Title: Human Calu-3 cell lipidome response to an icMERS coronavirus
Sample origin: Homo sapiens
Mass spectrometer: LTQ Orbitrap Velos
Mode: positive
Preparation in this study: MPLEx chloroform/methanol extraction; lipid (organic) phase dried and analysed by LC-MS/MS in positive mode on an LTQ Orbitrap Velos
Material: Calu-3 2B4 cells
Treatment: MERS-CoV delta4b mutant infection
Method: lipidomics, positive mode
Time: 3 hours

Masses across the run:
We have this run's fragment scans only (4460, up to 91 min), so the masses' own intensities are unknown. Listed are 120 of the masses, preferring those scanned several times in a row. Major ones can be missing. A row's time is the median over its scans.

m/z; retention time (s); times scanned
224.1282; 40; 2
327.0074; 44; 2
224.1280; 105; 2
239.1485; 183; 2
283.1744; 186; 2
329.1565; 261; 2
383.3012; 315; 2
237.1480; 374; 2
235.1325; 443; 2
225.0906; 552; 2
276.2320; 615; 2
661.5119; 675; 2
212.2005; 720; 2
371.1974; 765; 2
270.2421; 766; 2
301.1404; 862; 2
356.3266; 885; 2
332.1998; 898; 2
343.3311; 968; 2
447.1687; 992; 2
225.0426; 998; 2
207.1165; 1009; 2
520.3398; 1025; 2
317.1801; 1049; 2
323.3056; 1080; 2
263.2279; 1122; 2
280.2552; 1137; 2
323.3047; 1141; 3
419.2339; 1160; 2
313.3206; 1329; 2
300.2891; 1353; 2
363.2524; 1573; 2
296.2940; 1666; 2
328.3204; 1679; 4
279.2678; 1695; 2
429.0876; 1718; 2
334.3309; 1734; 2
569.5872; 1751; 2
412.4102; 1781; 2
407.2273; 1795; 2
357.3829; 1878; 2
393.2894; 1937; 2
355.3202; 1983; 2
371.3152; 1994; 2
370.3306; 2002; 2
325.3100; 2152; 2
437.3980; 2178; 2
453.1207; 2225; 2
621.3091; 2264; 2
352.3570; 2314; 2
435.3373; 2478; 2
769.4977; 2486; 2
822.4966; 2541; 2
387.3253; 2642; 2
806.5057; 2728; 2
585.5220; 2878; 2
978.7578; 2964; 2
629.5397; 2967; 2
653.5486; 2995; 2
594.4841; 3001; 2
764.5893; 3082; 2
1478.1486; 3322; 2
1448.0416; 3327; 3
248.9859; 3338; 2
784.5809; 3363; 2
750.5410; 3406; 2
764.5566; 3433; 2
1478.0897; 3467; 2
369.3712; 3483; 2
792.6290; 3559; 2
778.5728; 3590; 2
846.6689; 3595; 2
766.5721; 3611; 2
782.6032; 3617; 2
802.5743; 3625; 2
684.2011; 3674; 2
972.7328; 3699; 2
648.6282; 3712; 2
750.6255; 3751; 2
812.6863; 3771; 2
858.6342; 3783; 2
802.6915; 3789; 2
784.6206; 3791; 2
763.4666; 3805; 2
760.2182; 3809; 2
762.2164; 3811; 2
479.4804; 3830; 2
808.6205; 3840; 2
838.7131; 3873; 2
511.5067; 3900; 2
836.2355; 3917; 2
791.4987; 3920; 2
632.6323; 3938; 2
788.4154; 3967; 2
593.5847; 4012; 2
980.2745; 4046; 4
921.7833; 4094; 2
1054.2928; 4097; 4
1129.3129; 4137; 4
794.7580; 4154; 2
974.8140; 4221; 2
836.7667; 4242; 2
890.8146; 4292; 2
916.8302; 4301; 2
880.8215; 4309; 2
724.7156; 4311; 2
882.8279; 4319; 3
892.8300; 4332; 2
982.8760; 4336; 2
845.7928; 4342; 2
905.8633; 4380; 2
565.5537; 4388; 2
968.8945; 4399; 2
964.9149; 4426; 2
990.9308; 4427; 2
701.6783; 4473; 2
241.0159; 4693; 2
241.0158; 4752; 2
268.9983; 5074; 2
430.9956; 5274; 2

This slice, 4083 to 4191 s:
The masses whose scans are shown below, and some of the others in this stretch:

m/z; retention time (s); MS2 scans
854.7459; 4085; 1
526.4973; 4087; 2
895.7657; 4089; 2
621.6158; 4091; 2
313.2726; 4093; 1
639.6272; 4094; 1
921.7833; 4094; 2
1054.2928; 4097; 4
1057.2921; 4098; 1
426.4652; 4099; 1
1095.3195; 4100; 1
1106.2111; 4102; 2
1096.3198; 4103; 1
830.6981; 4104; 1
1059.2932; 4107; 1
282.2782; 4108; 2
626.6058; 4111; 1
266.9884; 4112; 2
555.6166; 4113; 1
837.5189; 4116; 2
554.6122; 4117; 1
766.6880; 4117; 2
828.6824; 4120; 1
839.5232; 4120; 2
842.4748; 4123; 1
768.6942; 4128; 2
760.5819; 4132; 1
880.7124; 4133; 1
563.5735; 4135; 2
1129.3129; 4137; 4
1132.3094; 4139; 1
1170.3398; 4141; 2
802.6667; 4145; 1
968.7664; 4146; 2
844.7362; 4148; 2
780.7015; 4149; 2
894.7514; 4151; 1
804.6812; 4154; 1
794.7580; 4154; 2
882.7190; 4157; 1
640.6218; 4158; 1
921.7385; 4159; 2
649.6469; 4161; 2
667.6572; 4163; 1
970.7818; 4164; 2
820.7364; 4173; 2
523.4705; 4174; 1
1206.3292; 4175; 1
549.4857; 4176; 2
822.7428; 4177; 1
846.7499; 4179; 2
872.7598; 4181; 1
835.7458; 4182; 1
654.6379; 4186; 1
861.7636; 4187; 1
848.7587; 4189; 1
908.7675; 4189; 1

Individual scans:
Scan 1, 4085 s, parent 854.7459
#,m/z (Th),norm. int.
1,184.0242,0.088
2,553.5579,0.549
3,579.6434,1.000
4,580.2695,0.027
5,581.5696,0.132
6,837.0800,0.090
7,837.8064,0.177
Tentative composition C51H100NO8+.

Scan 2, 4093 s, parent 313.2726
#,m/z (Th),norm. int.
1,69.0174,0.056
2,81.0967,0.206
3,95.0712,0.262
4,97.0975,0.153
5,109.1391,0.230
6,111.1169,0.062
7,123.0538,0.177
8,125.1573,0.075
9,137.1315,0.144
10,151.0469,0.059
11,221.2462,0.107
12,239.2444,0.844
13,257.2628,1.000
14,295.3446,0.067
Composition C19H37O3+; not identified further. This scan alone may not settle the call.

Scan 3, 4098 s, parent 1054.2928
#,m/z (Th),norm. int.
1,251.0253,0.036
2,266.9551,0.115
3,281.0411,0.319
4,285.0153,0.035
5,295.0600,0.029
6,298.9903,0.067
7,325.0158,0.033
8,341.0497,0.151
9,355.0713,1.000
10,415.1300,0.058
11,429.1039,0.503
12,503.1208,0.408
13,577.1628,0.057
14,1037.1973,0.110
Reads as siloxane background ion. This scan alone may not settle the call.

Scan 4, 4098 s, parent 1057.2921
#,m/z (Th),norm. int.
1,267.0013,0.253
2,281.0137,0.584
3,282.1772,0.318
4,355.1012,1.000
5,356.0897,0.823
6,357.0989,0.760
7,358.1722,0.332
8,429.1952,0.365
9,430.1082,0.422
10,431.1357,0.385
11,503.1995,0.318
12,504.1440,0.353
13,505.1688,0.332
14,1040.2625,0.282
Reads as siloxane background ion. This scan alone may not settle the call.

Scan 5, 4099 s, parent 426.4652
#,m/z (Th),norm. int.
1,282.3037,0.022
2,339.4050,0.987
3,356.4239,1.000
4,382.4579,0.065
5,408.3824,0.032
Composition C28H60NO+; not identified further. This scan alone may not settle the call.

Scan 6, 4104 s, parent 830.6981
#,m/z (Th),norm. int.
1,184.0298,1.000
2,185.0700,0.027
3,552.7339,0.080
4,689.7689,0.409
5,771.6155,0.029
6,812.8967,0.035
Tentative composition C48H97NO7P+. This scan alone may not settle the call.

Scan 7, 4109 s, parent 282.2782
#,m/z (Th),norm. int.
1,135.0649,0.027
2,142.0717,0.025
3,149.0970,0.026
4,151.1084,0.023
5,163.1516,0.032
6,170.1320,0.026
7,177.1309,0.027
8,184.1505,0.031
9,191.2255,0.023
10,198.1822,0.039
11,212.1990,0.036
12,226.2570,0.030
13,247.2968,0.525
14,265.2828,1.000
Tentative composition C18H36NO+. Some main peaks are unassigned, so the spectrum may be mixed.

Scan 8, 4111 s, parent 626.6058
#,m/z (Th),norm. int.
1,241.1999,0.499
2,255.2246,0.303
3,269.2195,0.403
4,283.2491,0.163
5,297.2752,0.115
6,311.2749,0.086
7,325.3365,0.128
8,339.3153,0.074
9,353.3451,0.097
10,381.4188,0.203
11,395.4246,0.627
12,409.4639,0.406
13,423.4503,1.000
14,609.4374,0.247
Tentative composition C39H80NO4+. This scan alone may not settle the call. Some main peaks are unassigned, so the spectrum may be mixed.

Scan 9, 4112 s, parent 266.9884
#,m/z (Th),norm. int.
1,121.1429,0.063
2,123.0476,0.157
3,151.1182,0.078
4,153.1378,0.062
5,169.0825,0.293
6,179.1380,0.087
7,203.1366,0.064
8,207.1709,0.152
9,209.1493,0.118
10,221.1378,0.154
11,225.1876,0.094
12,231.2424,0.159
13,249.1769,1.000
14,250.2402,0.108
Reads as inorganic or metal-containing ion. This scan alone may not settle the call.

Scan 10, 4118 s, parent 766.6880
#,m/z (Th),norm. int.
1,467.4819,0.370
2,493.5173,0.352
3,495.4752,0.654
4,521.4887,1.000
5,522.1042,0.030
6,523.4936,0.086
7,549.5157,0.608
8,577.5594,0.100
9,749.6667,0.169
Composition C47H92NO6+; not identified further. This scan alone may not settle the call.

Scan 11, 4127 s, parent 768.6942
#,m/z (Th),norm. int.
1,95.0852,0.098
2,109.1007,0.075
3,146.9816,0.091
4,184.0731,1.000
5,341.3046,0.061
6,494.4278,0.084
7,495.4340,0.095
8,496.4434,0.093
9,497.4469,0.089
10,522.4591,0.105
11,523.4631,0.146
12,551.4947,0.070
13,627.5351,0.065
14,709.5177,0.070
Low-mass fragments fit 109.1007 C8H13+, 95.0852 C7H11+. Formula: undetermined. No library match.

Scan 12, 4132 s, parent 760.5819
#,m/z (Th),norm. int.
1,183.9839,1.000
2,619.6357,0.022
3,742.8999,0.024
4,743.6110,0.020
Composition C42H83NO8P+; not identified further. This scan alone may not settle the call. Some main peaks are unassigned, so the spectrum may be mixed.

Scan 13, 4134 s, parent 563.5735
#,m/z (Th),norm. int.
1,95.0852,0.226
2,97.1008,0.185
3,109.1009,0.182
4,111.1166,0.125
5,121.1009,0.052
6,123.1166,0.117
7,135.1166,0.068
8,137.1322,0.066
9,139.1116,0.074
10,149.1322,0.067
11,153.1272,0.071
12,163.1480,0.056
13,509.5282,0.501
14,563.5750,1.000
Tentative composition C38H75O2+. This scan alone may not settle the call.

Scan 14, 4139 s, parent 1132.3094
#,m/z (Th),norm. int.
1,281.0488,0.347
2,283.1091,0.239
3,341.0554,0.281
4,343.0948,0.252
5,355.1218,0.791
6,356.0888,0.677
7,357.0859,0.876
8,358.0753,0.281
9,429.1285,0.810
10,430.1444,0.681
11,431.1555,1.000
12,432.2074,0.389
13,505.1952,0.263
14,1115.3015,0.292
Reads as siloxane background ion. This scan alone may not settle the call.

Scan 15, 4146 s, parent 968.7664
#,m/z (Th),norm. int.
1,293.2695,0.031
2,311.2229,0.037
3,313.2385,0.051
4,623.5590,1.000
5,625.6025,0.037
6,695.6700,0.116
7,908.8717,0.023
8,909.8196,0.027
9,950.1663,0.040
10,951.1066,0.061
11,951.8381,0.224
Ion C63H102NO6+, likely [M+NH4]+ of C63H98O6; structure open.

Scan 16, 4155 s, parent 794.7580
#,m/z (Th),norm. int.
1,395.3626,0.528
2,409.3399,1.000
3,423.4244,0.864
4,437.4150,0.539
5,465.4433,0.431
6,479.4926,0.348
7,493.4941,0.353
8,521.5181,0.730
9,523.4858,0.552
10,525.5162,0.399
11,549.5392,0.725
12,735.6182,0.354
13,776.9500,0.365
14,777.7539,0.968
Tentative composition C50H100NO5+. This scan alone may not settle the call.

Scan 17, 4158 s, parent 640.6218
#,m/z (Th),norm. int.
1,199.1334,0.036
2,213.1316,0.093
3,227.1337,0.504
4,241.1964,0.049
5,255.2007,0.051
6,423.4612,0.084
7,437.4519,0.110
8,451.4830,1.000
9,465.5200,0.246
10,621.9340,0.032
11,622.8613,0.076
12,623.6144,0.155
Tentative composition C40H82NO4+. This scan alone may not settle the call.

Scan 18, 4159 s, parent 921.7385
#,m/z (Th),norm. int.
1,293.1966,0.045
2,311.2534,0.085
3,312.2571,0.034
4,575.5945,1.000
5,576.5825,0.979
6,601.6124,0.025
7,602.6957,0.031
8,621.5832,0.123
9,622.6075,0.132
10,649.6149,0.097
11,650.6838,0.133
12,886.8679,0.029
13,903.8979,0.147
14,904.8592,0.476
Tentative composition C54H102N2O7P+. Another ion of the same compound would help confirm this.

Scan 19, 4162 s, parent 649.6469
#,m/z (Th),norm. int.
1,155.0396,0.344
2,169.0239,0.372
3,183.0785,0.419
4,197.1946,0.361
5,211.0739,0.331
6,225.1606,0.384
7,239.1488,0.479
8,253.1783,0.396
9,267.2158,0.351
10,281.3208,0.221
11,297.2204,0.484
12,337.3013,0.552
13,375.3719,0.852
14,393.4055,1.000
Tentative composition C43H85O3+. Another ion of the same compound would help confirm this.

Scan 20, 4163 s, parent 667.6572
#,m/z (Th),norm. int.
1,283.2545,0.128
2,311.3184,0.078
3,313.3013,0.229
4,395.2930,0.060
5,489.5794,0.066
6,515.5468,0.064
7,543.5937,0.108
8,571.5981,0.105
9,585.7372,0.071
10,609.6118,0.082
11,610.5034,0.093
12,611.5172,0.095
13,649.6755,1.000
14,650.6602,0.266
Tentative composition C43H87O4+. This scan alone may not settle the call.

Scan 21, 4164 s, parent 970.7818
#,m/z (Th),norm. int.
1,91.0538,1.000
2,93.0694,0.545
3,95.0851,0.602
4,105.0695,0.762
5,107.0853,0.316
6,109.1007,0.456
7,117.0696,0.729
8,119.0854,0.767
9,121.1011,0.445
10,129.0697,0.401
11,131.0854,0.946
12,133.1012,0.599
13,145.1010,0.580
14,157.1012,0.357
Ion C63H104NO6+, likely [M+NH4]+ of C63H100O6; structure open. Class: Glycerolipids.

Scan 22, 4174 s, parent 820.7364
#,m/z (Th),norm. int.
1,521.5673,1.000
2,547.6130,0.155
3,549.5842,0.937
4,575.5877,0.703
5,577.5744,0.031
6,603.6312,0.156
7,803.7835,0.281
Composition C51H98NO6+; not identified further. Class: Glycerolipids. This scan alone may not settle the call.

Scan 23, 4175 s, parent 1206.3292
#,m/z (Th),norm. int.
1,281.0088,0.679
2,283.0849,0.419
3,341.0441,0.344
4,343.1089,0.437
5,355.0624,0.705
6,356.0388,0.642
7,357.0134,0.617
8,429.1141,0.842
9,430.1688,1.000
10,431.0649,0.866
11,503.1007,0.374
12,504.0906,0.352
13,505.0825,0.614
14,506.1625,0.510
Reads as siloxane background ion. This scan alone may not settle the call.

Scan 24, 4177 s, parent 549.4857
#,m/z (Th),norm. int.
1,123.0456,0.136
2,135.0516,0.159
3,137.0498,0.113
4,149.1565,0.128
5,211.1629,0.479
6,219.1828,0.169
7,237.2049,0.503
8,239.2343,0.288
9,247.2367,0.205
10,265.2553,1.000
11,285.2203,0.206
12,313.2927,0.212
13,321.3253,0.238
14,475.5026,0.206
Composition C35H65O4+; not identified further. This scan alone may not settle the call.

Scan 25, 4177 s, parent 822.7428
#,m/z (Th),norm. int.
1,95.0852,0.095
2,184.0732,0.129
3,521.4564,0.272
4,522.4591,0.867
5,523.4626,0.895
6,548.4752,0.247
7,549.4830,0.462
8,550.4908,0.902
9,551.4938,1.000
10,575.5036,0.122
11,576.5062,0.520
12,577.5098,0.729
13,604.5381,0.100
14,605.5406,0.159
Tentative composition C51H98NO6+. The selected precursor is its M+2 isotope peak.

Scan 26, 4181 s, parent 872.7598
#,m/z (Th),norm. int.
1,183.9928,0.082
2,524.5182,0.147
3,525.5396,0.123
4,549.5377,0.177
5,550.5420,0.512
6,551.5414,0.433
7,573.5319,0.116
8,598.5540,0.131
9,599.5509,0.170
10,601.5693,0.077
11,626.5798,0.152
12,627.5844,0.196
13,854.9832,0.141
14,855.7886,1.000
Tentative composition C55H100NO6+. The selected precursor is its M+2 isotope peak.

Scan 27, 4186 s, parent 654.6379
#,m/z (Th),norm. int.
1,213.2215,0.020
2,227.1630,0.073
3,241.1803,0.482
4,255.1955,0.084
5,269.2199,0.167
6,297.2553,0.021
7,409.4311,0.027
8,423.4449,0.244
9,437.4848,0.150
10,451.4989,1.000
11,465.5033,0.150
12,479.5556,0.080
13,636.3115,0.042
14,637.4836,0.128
Tentative composition C41H84NO4+.

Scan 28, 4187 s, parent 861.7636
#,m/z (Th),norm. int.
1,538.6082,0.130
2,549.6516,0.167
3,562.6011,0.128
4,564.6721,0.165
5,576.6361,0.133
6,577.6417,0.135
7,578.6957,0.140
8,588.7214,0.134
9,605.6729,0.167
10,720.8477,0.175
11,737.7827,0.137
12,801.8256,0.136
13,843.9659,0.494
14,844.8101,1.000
Tentative composition C53H101N2O6+. Another ion of the same compound would help confirm this.

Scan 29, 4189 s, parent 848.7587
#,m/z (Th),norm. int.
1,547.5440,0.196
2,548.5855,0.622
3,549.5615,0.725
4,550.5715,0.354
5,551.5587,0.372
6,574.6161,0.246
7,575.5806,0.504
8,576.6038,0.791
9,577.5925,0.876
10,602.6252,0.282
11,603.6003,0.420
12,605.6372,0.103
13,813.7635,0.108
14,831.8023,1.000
Tentative composition C53H100NO6+. The selected precursor is its M+2 isotope peak.

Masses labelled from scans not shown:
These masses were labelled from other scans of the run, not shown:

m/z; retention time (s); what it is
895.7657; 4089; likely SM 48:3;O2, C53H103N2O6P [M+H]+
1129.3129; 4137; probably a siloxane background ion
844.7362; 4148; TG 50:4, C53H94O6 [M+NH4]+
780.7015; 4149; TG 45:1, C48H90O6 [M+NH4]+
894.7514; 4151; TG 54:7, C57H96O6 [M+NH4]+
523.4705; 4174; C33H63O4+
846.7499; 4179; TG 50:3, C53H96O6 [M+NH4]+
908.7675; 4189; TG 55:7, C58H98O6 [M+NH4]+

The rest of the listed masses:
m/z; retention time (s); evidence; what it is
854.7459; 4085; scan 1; tentatively C51H100NO8+
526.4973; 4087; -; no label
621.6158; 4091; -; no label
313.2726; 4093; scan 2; probably C19H37O3+
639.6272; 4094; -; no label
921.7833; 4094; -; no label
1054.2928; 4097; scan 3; probably a siloxane background ion
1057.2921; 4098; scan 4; probably a siloxane background ion
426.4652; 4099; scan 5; probably C28H60NO+
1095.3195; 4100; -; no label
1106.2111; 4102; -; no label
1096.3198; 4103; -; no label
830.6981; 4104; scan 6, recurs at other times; tentatively C48H97NO7P+ (perhaps background, or a peak's tail)
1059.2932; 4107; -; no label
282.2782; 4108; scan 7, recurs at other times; tentatively C18H36NO+ (the spectrum may be mixed) (perhaps background, or a peak's tail)
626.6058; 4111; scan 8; tentatively C39H80NO4+ (the spectrum may be mixed)
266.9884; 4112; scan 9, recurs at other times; probably an inorganic or metal-containing ion (perhaps background, or a peak's tail)
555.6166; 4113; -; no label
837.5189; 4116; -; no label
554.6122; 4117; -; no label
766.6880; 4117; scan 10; probably C47H92NO6+
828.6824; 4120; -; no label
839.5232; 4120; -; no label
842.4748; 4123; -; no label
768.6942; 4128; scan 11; no label
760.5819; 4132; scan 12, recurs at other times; probably C42H83NO8P+ (the spectrum may be mixed) (perhaps background, or a peak's tail)
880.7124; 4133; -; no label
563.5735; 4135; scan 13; tentatively C38H75O2+
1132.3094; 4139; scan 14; probably a siloxane background ion
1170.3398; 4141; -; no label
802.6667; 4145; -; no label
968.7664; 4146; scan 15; probably C63H98O6 [M+NH4]+
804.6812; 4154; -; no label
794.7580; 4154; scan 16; tentatively C50H100NO5+
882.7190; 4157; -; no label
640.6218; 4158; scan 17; tentatively C40H82NO4+
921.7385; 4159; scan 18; tentatively C54H102N2O7P+
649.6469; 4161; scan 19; tentatively C43H85O3+
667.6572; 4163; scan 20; tentatively C43H87O4+
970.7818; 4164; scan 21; probably C63H100O6 [M+NH4]+
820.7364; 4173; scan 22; probably C51H98NO6+
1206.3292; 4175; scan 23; probably a siloxane background ion
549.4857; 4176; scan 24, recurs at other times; probably C35H65O4+ (perhaps background, or a peak's tail)
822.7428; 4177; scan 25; perhaps an isotope peak of C51H98NO6+
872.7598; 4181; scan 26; perhaps an isotope peak of C55H100NO6+
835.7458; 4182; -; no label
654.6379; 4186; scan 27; tentatively C41H84NO4+
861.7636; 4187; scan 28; tentatively C53H101N2O6+
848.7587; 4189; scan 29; perhaps an isotope peak of C53H100NO6+